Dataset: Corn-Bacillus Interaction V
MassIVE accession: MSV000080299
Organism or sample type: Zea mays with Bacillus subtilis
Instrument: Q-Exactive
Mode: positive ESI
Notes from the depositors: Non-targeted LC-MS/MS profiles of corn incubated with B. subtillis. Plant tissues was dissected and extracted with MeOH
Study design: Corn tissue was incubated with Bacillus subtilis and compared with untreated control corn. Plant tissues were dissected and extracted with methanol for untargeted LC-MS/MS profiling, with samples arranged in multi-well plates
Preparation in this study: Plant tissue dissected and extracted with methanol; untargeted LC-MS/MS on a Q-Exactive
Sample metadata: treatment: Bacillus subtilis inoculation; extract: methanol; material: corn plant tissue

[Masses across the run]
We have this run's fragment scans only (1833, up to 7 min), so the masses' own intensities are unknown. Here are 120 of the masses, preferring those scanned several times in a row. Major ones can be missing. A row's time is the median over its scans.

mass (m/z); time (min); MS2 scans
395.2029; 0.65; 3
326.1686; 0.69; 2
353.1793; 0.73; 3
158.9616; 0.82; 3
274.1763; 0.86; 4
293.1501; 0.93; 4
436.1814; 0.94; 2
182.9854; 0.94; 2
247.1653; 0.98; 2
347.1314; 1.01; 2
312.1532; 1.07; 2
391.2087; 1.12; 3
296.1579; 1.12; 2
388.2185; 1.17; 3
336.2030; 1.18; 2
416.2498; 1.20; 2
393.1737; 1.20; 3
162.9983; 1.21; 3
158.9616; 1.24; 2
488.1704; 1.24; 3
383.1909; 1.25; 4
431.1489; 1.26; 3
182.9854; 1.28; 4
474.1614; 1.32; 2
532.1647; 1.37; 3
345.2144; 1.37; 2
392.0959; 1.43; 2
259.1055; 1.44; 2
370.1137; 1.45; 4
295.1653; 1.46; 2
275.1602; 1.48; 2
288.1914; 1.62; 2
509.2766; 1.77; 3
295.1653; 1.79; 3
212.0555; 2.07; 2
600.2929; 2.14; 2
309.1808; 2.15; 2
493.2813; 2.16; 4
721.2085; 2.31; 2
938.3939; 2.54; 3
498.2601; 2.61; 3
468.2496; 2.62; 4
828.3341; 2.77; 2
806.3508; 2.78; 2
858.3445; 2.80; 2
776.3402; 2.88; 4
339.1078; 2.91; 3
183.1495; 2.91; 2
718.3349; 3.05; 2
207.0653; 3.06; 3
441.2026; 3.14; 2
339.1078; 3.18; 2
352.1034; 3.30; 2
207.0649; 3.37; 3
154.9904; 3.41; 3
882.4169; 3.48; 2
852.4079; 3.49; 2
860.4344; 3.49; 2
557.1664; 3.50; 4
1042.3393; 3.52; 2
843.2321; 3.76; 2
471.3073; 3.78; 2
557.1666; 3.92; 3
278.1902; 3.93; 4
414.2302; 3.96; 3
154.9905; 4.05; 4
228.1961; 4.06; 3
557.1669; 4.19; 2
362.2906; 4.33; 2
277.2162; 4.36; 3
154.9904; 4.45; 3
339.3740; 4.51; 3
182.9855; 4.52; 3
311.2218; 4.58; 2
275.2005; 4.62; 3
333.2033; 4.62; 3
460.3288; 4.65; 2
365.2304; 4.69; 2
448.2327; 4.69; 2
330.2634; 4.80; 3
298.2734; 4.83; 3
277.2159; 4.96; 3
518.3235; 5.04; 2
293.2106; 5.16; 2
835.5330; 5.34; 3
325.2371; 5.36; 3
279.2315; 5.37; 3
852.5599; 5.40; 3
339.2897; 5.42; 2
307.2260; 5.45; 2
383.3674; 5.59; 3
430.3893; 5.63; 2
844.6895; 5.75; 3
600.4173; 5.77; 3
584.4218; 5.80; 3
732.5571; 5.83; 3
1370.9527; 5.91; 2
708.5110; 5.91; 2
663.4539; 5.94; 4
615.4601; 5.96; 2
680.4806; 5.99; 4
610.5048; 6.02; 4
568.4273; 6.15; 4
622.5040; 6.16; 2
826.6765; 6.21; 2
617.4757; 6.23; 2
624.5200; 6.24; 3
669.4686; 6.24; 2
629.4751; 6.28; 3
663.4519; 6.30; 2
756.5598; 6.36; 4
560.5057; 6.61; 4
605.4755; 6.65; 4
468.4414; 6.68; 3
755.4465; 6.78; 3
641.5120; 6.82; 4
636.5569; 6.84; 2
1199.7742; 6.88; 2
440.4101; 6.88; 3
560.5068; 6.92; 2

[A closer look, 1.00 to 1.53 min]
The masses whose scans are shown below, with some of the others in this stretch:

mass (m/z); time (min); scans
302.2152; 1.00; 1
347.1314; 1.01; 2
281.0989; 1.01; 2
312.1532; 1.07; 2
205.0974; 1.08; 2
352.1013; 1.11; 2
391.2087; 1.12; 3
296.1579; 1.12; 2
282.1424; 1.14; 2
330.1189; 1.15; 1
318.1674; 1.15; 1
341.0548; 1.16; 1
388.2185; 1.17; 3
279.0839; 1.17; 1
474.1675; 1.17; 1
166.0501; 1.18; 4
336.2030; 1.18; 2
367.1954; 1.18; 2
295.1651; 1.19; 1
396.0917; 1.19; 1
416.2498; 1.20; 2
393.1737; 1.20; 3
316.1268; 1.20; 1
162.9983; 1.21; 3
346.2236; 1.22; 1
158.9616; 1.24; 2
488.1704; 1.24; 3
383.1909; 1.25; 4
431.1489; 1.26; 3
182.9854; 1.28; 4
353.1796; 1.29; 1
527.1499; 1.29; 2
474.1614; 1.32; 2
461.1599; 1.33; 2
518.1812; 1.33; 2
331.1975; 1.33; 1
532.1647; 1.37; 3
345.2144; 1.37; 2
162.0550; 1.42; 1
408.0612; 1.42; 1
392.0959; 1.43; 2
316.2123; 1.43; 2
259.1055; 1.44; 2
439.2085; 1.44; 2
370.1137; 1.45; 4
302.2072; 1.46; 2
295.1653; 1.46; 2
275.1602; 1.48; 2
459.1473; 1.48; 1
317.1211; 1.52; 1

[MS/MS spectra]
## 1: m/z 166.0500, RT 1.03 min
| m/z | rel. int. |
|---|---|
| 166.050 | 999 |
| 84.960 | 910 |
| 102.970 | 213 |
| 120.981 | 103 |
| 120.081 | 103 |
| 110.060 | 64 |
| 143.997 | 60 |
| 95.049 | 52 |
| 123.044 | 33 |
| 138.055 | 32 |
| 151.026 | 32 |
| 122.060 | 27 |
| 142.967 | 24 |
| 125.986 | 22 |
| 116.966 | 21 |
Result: Likely calcium adduct ion: CaC2H12N3O3+. (p = 0.59)

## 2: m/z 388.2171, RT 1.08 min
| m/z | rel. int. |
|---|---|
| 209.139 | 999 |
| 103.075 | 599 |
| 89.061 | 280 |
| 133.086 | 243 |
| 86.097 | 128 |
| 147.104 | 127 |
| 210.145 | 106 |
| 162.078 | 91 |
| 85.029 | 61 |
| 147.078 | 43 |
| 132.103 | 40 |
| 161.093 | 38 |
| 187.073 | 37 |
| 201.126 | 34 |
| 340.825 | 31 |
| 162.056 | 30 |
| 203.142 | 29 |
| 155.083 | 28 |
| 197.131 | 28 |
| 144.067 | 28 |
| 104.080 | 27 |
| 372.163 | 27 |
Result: Ion C15H34NO10+, likely [M+NH4]+ of C15H30O10; structure open. (p = 0.97).
Assigned peaks: 209.139 C9H21O5+; 133.086 C6H13O3+; 103.075 C5H11O2+; 89.061 C4H9O2+; 85.029 C4H5O2+
Structure candidates for C15H30O10 [M+NH4]+, most likely first: COCCOCCOCCOCCOC1OC(CO)C(O)C(O)C1O (in silico) (0.22); other (0.78)

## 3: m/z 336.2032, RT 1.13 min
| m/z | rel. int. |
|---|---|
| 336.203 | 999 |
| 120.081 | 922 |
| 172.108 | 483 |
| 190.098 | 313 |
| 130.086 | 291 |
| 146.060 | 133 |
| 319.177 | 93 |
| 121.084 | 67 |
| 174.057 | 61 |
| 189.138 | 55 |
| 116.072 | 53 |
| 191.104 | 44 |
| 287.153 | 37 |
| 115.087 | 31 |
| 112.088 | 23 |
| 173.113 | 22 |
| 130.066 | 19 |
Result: Ion C16H26N5O3+, likely [M+H]+ of C16H25N5O3; structure open. (p = 0.99). Class: Carboxylic acids and derivatives.
Assigned peaks: 336.203 precursor; 319.177 C16H23N4O3+ (NH3 lost); 190.098 C10H12N3O+; 189.138 C12H17N2+; 172.108 C7H14N3O2+; 146.060 C9H8NO+; 130.086 C6H12NO2+; 120.081 C8H10N+
Structure candidates for C16H25N5O3 [M+H]+, most likely first: COC(=O)C(CCCNC(=N)N)NC(=O)C(N)Cc1ccccc1 (in silico) (0.09); N=C(N)NCCCCC(NC(=O)C(N)Cc1ccccc1)C(=O)O (in silico) (0.04); other (0.87)

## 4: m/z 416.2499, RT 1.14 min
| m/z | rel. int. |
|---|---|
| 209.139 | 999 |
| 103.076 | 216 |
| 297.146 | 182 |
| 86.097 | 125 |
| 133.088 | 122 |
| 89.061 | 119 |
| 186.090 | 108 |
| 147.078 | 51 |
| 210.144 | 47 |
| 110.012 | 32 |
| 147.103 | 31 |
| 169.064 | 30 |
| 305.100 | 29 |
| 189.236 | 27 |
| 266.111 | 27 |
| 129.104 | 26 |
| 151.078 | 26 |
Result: Fragments with one fitting formula: 103.076 C5H11O2+, 89.061 C4H9O2+, 86.097 C5H12N+. No confident formula. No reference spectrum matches.

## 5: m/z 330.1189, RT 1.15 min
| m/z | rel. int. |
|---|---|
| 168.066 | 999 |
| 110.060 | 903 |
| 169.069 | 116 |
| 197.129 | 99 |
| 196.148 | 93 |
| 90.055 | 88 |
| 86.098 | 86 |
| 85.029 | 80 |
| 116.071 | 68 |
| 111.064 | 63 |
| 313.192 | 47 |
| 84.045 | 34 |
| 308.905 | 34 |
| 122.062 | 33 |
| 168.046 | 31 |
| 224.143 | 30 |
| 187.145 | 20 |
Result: Ion C14H20NO8+, likely [M+H]+ of C14H19NO8; structure open. (p = 0.97).
Assigned peaks: 168.066 C8H10NO3+; 116.071 C5H10NO2+; 110.060 C6H8NO+; 90.055 C3H8NO2+; 85.029 C4H5O2+
Structure candidates for C14H19NO8 [M+H]+, most likely first: O=C(CO)Nc1ccccc1OC1OC(CO)C(O)C(O)C1O (in silico) (0.17); O=C(CO)Nc1ccc(OC2OC(CO)C(O)C(O)C2O)cc1 (in silico) (0.03); other (0.80)

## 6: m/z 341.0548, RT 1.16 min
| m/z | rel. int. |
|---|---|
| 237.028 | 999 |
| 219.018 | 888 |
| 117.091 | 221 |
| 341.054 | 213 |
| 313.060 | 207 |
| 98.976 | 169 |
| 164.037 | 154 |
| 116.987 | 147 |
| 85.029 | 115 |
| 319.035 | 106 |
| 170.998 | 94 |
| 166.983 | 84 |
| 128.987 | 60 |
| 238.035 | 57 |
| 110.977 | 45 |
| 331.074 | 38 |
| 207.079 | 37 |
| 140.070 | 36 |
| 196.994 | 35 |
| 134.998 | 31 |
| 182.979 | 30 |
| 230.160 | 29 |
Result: Losses from the precursor: CO to 313.060. Fragments with one fitting formula: 85.029 C4H5O2+. Candidate ion formulas, none certain: C12H13N4O6S+, score 0.44. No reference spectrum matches.

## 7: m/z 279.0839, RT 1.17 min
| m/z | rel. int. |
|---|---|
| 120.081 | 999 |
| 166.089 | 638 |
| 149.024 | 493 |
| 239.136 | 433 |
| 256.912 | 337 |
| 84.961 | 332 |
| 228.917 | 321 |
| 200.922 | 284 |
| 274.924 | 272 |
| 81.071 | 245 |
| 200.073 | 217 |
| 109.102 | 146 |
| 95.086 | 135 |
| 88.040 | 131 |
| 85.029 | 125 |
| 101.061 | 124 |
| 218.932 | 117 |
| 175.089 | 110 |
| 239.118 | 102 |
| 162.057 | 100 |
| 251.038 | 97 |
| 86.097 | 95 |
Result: Fragments with one fitting formula: 120.081 C8H10N+, 109.102 C8H13+, 101.061 C5H9O2+, 95.086 C7H11+, 88.040 C3H6NO2+, 85.029 C4H5O2+, 81.071 C6H9+. No confident formula. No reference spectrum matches.

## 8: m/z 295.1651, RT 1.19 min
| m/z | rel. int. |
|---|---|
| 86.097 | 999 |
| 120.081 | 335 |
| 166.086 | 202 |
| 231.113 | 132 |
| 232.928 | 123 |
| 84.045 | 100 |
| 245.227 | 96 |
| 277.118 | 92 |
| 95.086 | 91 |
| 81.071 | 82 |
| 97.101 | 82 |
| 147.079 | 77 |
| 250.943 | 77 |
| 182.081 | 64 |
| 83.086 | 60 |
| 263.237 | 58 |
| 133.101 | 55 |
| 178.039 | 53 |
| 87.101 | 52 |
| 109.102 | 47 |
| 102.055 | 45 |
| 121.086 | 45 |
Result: [M+H]+ of C15H22N2O4; a weak lead is H-Leu-Tyr-OH, CC(C)CC(N)C(=O)NC(Cc1ccc(O)cc1)C(=O)O or something close to it. (p = 0.51).
Assigned peaks: 231.113 C13H15N2O2+; 182.081 C9H12NO3+; 166.086 C9H12NO2+; 133.101 C10H13+; 120.081 C8H10N+; 109.102 C8H13+; 102.055 C4H8NO2+; 97.101 C7H13+; 95.086 C7H11+; 86.097 C5H12N+; 84.045 C4H6NO+; 83.086 C6H11+; 81.071 C6H9+

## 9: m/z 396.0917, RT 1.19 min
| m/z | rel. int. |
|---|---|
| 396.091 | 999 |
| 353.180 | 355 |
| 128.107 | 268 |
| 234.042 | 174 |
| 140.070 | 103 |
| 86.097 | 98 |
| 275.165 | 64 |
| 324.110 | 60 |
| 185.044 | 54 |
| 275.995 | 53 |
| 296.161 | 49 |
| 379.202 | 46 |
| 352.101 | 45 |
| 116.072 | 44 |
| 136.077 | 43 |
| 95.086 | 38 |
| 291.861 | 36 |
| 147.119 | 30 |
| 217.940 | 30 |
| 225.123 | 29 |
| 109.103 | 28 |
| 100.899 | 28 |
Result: Ion formula probably C15H19NNaO10+. This scan alone may not settle the call.

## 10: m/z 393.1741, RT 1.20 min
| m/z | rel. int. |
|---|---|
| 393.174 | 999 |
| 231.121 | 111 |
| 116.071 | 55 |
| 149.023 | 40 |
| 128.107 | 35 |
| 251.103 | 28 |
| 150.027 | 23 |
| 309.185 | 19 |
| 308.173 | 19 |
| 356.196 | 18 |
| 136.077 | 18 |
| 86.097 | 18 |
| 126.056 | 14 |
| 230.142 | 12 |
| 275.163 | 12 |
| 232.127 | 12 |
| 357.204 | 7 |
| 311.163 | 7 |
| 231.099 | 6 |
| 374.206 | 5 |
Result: Elutes with scan 2, and the two masses fit one molecule, C15H30O10, as [M+NH4]+ there and [M+Na]+ here. Without that clue: Losses from the precursor: C6H10O5 to 231.121. Fragments with one fitting formula: 128.107 C7H14NO+, 116.071 C5H10NO2+, 86.097 C5H12N+. No confident formula. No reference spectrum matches.

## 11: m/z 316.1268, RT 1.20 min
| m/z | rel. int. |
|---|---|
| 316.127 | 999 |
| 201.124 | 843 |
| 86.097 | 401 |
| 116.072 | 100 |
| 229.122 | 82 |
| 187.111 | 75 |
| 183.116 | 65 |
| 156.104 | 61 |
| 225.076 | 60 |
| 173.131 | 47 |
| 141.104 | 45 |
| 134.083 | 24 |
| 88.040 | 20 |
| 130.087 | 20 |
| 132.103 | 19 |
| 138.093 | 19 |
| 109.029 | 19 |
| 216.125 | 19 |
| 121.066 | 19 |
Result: [M+Na]+ of C14H19N3O4; a weak lead is Phe-Gln, NC(=O)CCC(NC(=O)C(N)Cc1ccccc1)C(=O)O or something close to it. Another ion of the same compound would help confirm this. (p = 0.69).
Assigned peaks: 316.127 precursor; 201.124 C9H17N2O3+; 86.097 C5H12N+

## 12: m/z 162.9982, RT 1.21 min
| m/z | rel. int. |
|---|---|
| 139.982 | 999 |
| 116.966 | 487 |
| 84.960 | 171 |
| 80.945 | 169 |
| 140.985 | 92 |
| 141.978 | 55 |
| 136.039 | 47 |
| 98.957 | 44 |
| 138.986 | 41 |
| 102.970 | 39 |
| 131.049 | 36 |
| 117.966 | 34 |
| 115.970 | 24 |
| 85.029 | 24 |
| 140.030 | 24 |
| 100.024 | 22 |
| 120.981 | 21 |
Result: Reads as inorganic or metal-containing ion. (p = 0.80)

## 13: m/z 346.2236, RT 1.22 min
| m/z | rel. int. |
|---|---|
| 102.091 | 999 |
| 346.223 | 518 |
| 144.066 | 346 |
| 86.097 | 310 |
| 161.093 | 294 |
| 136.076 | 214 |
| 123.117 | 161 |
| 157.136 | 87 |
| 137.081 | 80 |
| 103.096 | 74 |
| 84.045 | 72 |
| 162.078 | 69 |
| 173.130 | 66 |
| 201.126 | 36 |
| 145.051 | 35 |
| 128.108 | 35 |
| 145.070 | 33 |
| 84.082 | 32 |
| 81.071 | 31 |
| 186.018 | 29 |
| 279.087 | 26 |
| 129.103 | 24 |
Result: Ion C17H32NO6+, likely [M+H]+ of C17H31NO6; structure open. This scan alone may not settle the call. (p = 0.89).
Assigned peaks: 346.223 precursor; 144.066 C6H10NO3+; 136.076 C8H10NO+; 123.117 C9H15+; 102.091 C5H12NO+; 86.097 C5H12N+; 84.045 C4H6NO+
Structure candidates for C17H31NO6 [M+H]+, most likely first: CC1(C)CC(OC(=O)CCC(=O)OCCO)CC(C)(C)N1CCO (in silico) (0.13); CC1(C)CC(OCCOC(=O)CCC(=O)O)CC(C)(C)N1CCO (in silico) (0.04); other (0.83)

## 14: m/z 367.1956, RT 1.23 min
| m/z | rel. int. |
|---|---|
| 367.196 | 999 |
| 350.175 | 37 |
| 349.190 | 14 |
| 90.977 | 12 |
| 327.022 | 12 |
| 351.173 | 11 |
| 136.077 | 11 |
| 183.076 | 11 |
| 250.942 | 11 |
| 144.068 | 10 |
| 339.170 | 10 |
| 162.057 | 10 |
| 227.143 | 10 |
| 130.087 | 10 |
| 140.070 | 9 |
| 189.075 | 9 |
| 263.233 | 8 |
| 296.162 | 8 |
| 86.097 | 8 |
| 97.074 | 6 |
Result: Ion formula probably C15H28N4NaO5+. Another ion of the same compound would help confirm this.

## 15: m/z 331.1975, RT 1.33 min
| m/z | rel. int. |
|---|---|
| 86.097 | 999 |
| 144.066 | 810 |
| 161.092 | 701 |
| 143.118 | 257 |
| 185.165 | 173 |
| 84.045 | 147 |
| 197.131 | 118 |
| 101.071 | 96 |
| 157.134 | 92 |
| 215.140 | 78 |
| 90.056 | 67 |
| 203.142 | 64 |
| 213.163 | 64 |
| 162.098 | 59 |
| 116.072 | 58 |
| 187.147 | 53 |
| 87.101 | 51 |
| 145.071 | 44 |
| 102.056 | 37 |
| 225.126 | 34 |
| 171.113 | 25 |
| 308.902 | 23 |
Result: Ion C14H27N4O5+, likely [M+H]+ of C14H26N4O5; structure open. (p = 0.96).
Assigned peaks: 215.140 C10H19N2O3+; 185.165 C10H21N2O+; 161.092 C6H13N2O3+; 157.134 C8H17N2O+; 144.066 C6H10NO3+; 143.118 C7H15N2O+; 101.071 C4H9N2O+; 90.056 C3H8NO2+; 86.097 C5H12N+; 84.045 C4H6NO+

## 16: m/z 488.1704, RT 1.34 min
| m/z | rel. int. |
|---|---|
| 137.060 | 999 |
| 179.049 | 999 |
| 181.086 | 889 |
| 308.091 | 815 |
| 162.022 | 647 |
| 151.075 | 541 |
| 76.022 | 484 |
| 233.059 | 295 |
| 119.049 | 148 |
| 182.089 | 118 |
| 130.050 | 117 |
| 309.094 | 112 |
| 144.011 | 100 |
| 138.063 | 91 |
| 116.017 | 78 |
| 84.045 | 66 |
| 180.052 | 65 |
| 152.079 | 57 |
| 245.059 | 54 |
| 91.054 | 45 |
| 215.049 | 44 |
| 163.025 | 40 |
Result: Ion C20H30N3O9S+, likely [M+H]+ of C20H29N3O9S; structure open. (p = 0.99).
Assigned peaks: 181.086 C10H13O3+; 162.022 C5H8NO3S+; 151.075 C9H11O2+; 144.011 C5H6NO2S+; 137.060 C8H9O2+; 130.050 C5H8NO3+; 119.049 C8H7O+; 116.017 C4H6NOS+; 91.054 C7H7+; 84.045 C4H6NO+; 76.022 C2H6NS+
Structure candidates for C20H29N3O9S [M+H]+, most likely first: COc1cc(C(CCO)SCC(NC(=O)CCC(N)C(=O)O)C(=O)NCC(=O)O)ccc1O (in silico) (0.18); COc1cc(CC(CO)SCC(NC(=O)CCC(N)C(=O)O)C(=O)NCC(=O)O)ccc1O (0.06); other (0.76)

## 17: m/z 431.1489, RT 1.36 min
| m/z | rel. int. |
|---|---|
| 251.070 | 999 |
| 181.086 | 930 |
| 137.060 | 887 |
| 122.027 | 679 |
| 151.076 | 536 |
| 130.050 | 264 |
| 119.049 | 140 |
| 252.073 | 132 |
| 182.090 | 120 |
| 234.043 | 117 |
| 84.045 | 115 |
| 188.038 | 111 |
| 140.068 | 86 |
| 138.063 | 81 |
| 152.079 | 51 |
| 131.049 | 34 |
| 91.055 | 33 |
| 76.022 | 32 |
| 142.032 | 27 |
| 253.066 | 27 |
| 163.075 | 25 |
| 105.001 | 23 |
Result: Ion C18H27N2O8S+, likely [M+H]+ of C18H26N2O8S; structure open. (p = 0.99).
Assigned peaks: 234.043 C8H12NO5S+; 188.038 C7H10NO3S+; 181.086 C10H13O3+; 151.076 C9H11O2+; 137.060 C8H9O2+; 130.050 C5H8NO3+; 122.027 C3H8NO2S+; 119.049 C8H7O+; 84.045 C4H6NO+
Structure candidates for C18H26N2O8S [M+H]+, most likely first: COc1cc(C(CCO)SCC(NC(=O)CCC(N)C(=O)O)C(=O)O)ccc1O (in silico) (0.11); other (0.89)

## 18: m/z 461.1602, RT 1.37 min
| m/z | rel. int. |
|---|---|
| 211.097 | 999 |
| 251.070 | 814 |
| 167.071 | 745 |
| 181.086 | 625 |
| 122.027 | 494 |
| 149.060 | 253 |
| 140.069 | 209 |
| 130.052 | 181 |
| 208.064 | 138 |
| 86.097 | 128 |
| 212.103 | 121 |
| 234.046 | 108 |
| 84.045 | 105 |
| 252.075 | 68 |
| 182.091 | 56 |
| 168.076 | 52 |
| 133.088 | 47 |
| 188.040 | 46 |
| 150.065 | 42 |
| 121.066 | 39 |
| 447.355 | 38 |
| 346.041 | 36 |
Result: Ion C19H29N2O9S+, likely [M+H]+ of C19H28N2O9S; structure open. (p = 0.99).
Assigned peaks: 211.097 C11H15O4+; 208.064 C7H14NO4S+; 188.040 C3H10NO8+; 181.086 C10H13O3+; 167.071 C9H11O3+; 149.060 C9H9O2+; 122.027 C3H8NO2S+; 86.097 C5H12N+; 84.045 C4H6NO+
Structure candidates for C19H28N2O9S [M+H]+, most likely first: COc1cc(C(CCO)SCC(NC(=O)CCC(N)C(=O)O)C(=O)O)cc(OC)c1O (in silico) (0.16); other (0.84)

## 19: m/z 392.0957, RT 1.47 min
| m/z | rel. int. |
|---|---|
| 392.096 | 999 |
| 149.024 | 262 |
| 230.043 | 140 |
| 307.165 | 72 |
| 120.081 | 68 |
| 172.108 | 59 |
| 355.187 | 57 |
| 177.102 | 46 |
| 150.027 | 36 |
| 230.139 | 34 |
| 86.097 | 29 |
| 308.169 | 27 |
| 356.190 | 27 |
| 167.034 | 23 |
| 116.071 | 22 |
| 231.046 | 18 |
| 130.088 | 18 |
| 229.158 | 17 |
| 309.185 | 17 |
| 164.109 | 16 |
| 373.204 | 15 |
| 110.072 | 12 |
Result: Ion C16H19NNaO9+, likely [M+Na]+ of C16H19NO9; structure open. Another ion of the same compound would help confirm this. (p = 0.93).
Assigned peaks: 392.096 precursor; 230.043 C10H9NNaO4+; 167.034 C8H7O4+; 149.024 C8H5O3+; 120.081 C8H10N+; 116.071 C5H10NO2+; 86.097 C5H12N+

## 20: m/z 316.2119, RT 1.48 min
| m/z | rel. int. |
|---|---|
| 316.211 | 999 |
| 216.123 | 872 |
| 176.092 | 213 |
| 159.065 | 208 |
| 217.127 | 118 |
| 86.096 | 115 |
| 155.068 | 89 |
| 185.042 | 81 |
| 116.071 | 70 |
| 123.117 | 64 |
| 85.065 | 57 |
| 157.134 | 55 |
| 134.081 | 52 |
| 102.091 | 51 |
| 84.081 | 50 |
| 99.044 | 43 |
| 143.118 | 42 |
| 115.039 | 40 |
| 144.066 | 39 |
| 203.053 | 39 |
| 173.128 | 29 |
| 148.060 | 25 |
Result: [M+H]+ of C16H29NO5; best candidate, uncertain: COC(=O)CCC(=O)OCCN1C(C)(C)CC(O)CC1(C)C. (p = 0.62).
Assigned peaks: 316.211 precursor; 216.123 C10H18NO4+; 176.092 C7H14NO4+; 159.065 C7H11O4+; 144.066 C6H10NO3+; 134.081 C5H12NO3+; 123.117 C9H15+; 116.071 C5H10NO2+; 115.039 C5H7O3+; 102.091 C5H12NO+; 99.044 C5H7O2+; 86.096 C5H12N+; 85.065 C5H9O+; 84.081 C5H10N+
Structure candidates for C16H29NO5 [M+H]+, most likely first: COC(=O)CCC(=O)OCCN1C(C)(C)CC(O)CC1(C)C (0.62); C=C(CC(=O)OC)OOCCN1C(C)(C)CC(O)CC1(C)C (0.06); COC(=O)CCC(=O)OCCN1C(C)(C)CCC(O)C1(C)C (0.03); other (0.29)

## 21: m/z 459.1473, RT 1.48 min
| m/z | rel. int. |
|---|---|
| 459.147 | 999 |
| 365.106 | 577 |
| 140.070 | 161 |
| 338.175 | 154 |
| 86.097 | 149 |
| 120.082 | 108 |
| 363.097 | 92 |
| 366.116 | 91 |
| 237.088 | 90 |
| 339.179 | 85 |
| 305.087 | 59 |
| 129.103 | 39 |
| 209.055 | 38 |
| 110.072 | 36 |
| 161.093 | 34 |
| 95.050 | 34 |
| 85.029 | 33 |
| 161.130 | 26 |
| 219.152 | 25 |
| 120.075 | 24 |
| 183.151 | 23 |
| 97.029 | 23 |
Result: Fragments with one fitting formula: 95.050 C6H7O+, 86.097 C5H12N+, 85.029 C4H5O2+. No confident formula. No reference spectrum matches.

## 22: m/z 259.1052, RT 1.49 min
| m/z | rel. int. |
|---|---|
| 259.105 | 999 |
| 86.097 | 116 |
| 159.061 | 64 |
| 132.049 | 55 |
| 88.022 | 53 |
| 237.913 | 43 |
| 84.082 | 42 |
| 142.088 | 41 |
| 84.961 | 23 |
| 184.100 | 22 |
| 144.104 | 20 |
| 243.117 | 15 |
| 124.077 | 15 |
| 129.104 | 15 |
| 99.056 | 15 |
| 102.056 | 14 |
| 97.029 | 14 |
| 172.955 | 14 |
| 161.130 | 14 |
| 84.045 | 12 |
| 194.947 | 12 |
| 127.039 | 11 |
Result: Composition C12H16N2NaO3+; not identified further. Another ion of the same compound would help confirm this.

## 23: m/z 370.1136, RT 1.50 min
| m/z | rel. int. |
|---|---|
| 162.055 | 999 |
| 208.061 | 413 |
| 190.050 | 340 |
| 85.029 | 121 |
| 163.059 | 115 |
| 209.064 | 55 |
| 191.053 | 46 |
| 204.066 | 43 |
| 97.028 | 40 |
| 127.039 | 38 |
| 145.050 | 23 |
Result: Appears at about the same time as scan 19, and the two masses fit one molecule, C16H19NO9, as [M+Na]+ there and [M+H]+ here. That would make the ion C16H20NO9+.
Assigned peaks: 208.061 C10H10NO4+; 204.066 C11H10NO3+; 190.050 C10H8NO3+; 162.055 C9H8NO2+; 85.029 C4H5O2+
Structure candidates for C16H19NO9 [M+H]+, most likely first: 7-hydroxy-2-oxindole-3-acetic acid beta-glucoside, O=C(O)CC1C(=O)Nc2c(OC3OC(CO)C(O)C(O)C3O)cccc21 (0.15); other (0.85)

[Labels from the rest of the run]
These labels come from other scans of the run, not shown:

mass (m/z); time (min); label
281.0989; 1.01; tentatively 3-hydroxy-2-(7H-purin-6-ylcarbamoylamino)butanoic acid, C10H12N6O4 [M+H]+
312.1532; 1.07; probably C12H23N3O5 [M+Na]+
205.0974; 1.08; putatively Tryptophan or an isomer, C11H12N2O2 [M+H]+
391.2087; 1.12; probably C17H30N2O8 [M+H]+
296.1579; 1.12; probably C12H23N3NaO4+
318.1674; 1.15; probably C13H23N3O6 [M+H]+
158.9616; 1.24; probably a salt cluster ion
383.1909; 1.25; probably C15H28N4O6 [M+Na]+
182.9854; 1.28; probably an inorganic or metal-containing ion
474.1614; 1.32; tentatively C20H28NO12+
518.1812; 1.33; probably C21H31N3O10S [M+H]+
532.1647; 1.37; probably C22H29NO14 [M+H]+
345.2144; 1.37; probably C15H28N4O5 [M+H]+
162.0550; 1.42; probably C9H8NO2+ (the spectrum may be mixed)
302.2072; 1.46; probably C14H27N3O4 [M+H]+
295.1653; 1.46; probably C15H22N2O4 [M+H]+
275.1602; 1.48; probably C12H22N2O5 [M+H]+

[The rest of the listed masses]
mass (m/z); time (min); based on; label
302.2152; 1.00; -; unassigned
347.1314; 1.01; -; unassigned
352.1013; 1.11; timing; probably [M+Na]+ of the molecule that gives 330.1189 (C14H19NO8)
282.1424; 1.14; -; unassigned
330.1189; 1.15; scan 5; probably C14H19NO8 [M+H]+
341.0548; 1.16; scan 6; unassigned
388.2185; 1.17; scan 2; probably C15H30O10 [M+NH4]+
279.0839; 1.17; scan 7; unassigned
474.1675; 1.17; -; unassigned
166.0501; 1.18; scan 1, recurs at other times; probably a calcium adduct ion (perhaps background, or a peak's tail)
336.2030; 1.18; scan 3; probably C16H25N5O3 [M+H]+
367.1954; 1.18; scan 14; tentatively C15H28N4NaO5+
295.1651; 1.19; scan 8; tentatively H-Leu-Tyr-OH or an isomer, C15H22N2O4 [M+H]+
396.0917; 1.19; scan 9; tentatively C15H19NNaO10+
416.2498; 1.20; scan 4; unassigned
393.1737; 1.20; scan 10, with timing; probably [M+Na]+ of the molecule that gives 388.2185 (C15H30O10)
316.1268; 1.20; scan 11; tentatively Phe-Gln or an isomer, C14H19N3O4 [M+Na]+
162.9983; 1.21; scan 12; probably an inorganic or metal-containing ion
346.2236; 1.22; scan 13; probably C17H31NO6 [M+H]+
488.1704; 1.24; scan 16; probably C20H29N3O9S [M+H]+
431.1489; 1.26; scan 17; probably C18H26N2O8S [M+H]+
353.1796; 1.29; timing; probably [M+Na]+ of the molecule that gives 331.1975 (C14H26N4O5)
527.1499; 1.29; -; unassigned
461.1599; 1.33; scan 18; probably C19H28N2O9S [M+H]+
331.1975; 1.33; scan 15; probably C14H26N4O5 [M+H]+
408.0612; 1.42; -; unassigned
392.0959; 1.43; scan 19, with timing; probably [M+Na]+ of the molecule that gives 370.1137 (C16H19NO9)
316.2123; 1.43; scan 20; tentatively COC(=O)CCC(=O)OCCN1C(C)(C)CC(O)CC1(C)C, C16H29NO5 [M+H]+, usually a lab contaminant
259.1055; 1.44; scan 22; probably C12H16N2NaO3+
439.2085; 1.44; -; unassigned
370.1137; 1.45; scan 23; probably C16H19NO9 [M+H]+
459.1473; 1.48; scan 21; unassigned
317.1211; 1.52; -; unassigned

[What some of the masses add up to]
- At 1.15 min, 2 masses probably come from one molecule, C14H19NO8: 330.1189 [M+H]+ and 352.1013 [M+Na]+.
- At 1.17 min, 2 masses probably come from one molecule, C15H30O10: 388.2185 [M+NH4]+ and 393.1737 [M+Na]+.
- At 1.33 min, 2 masses probably come from one molecule, C14H26N4O5: 331.1975 [M+H]+ and 353.1796 [M+Na]+.
- At 1.45 min, 2 masses probably come from one molecule, C16H19NO9: 370.1137 [M+H]+ and 392.0959 [M+Na]+.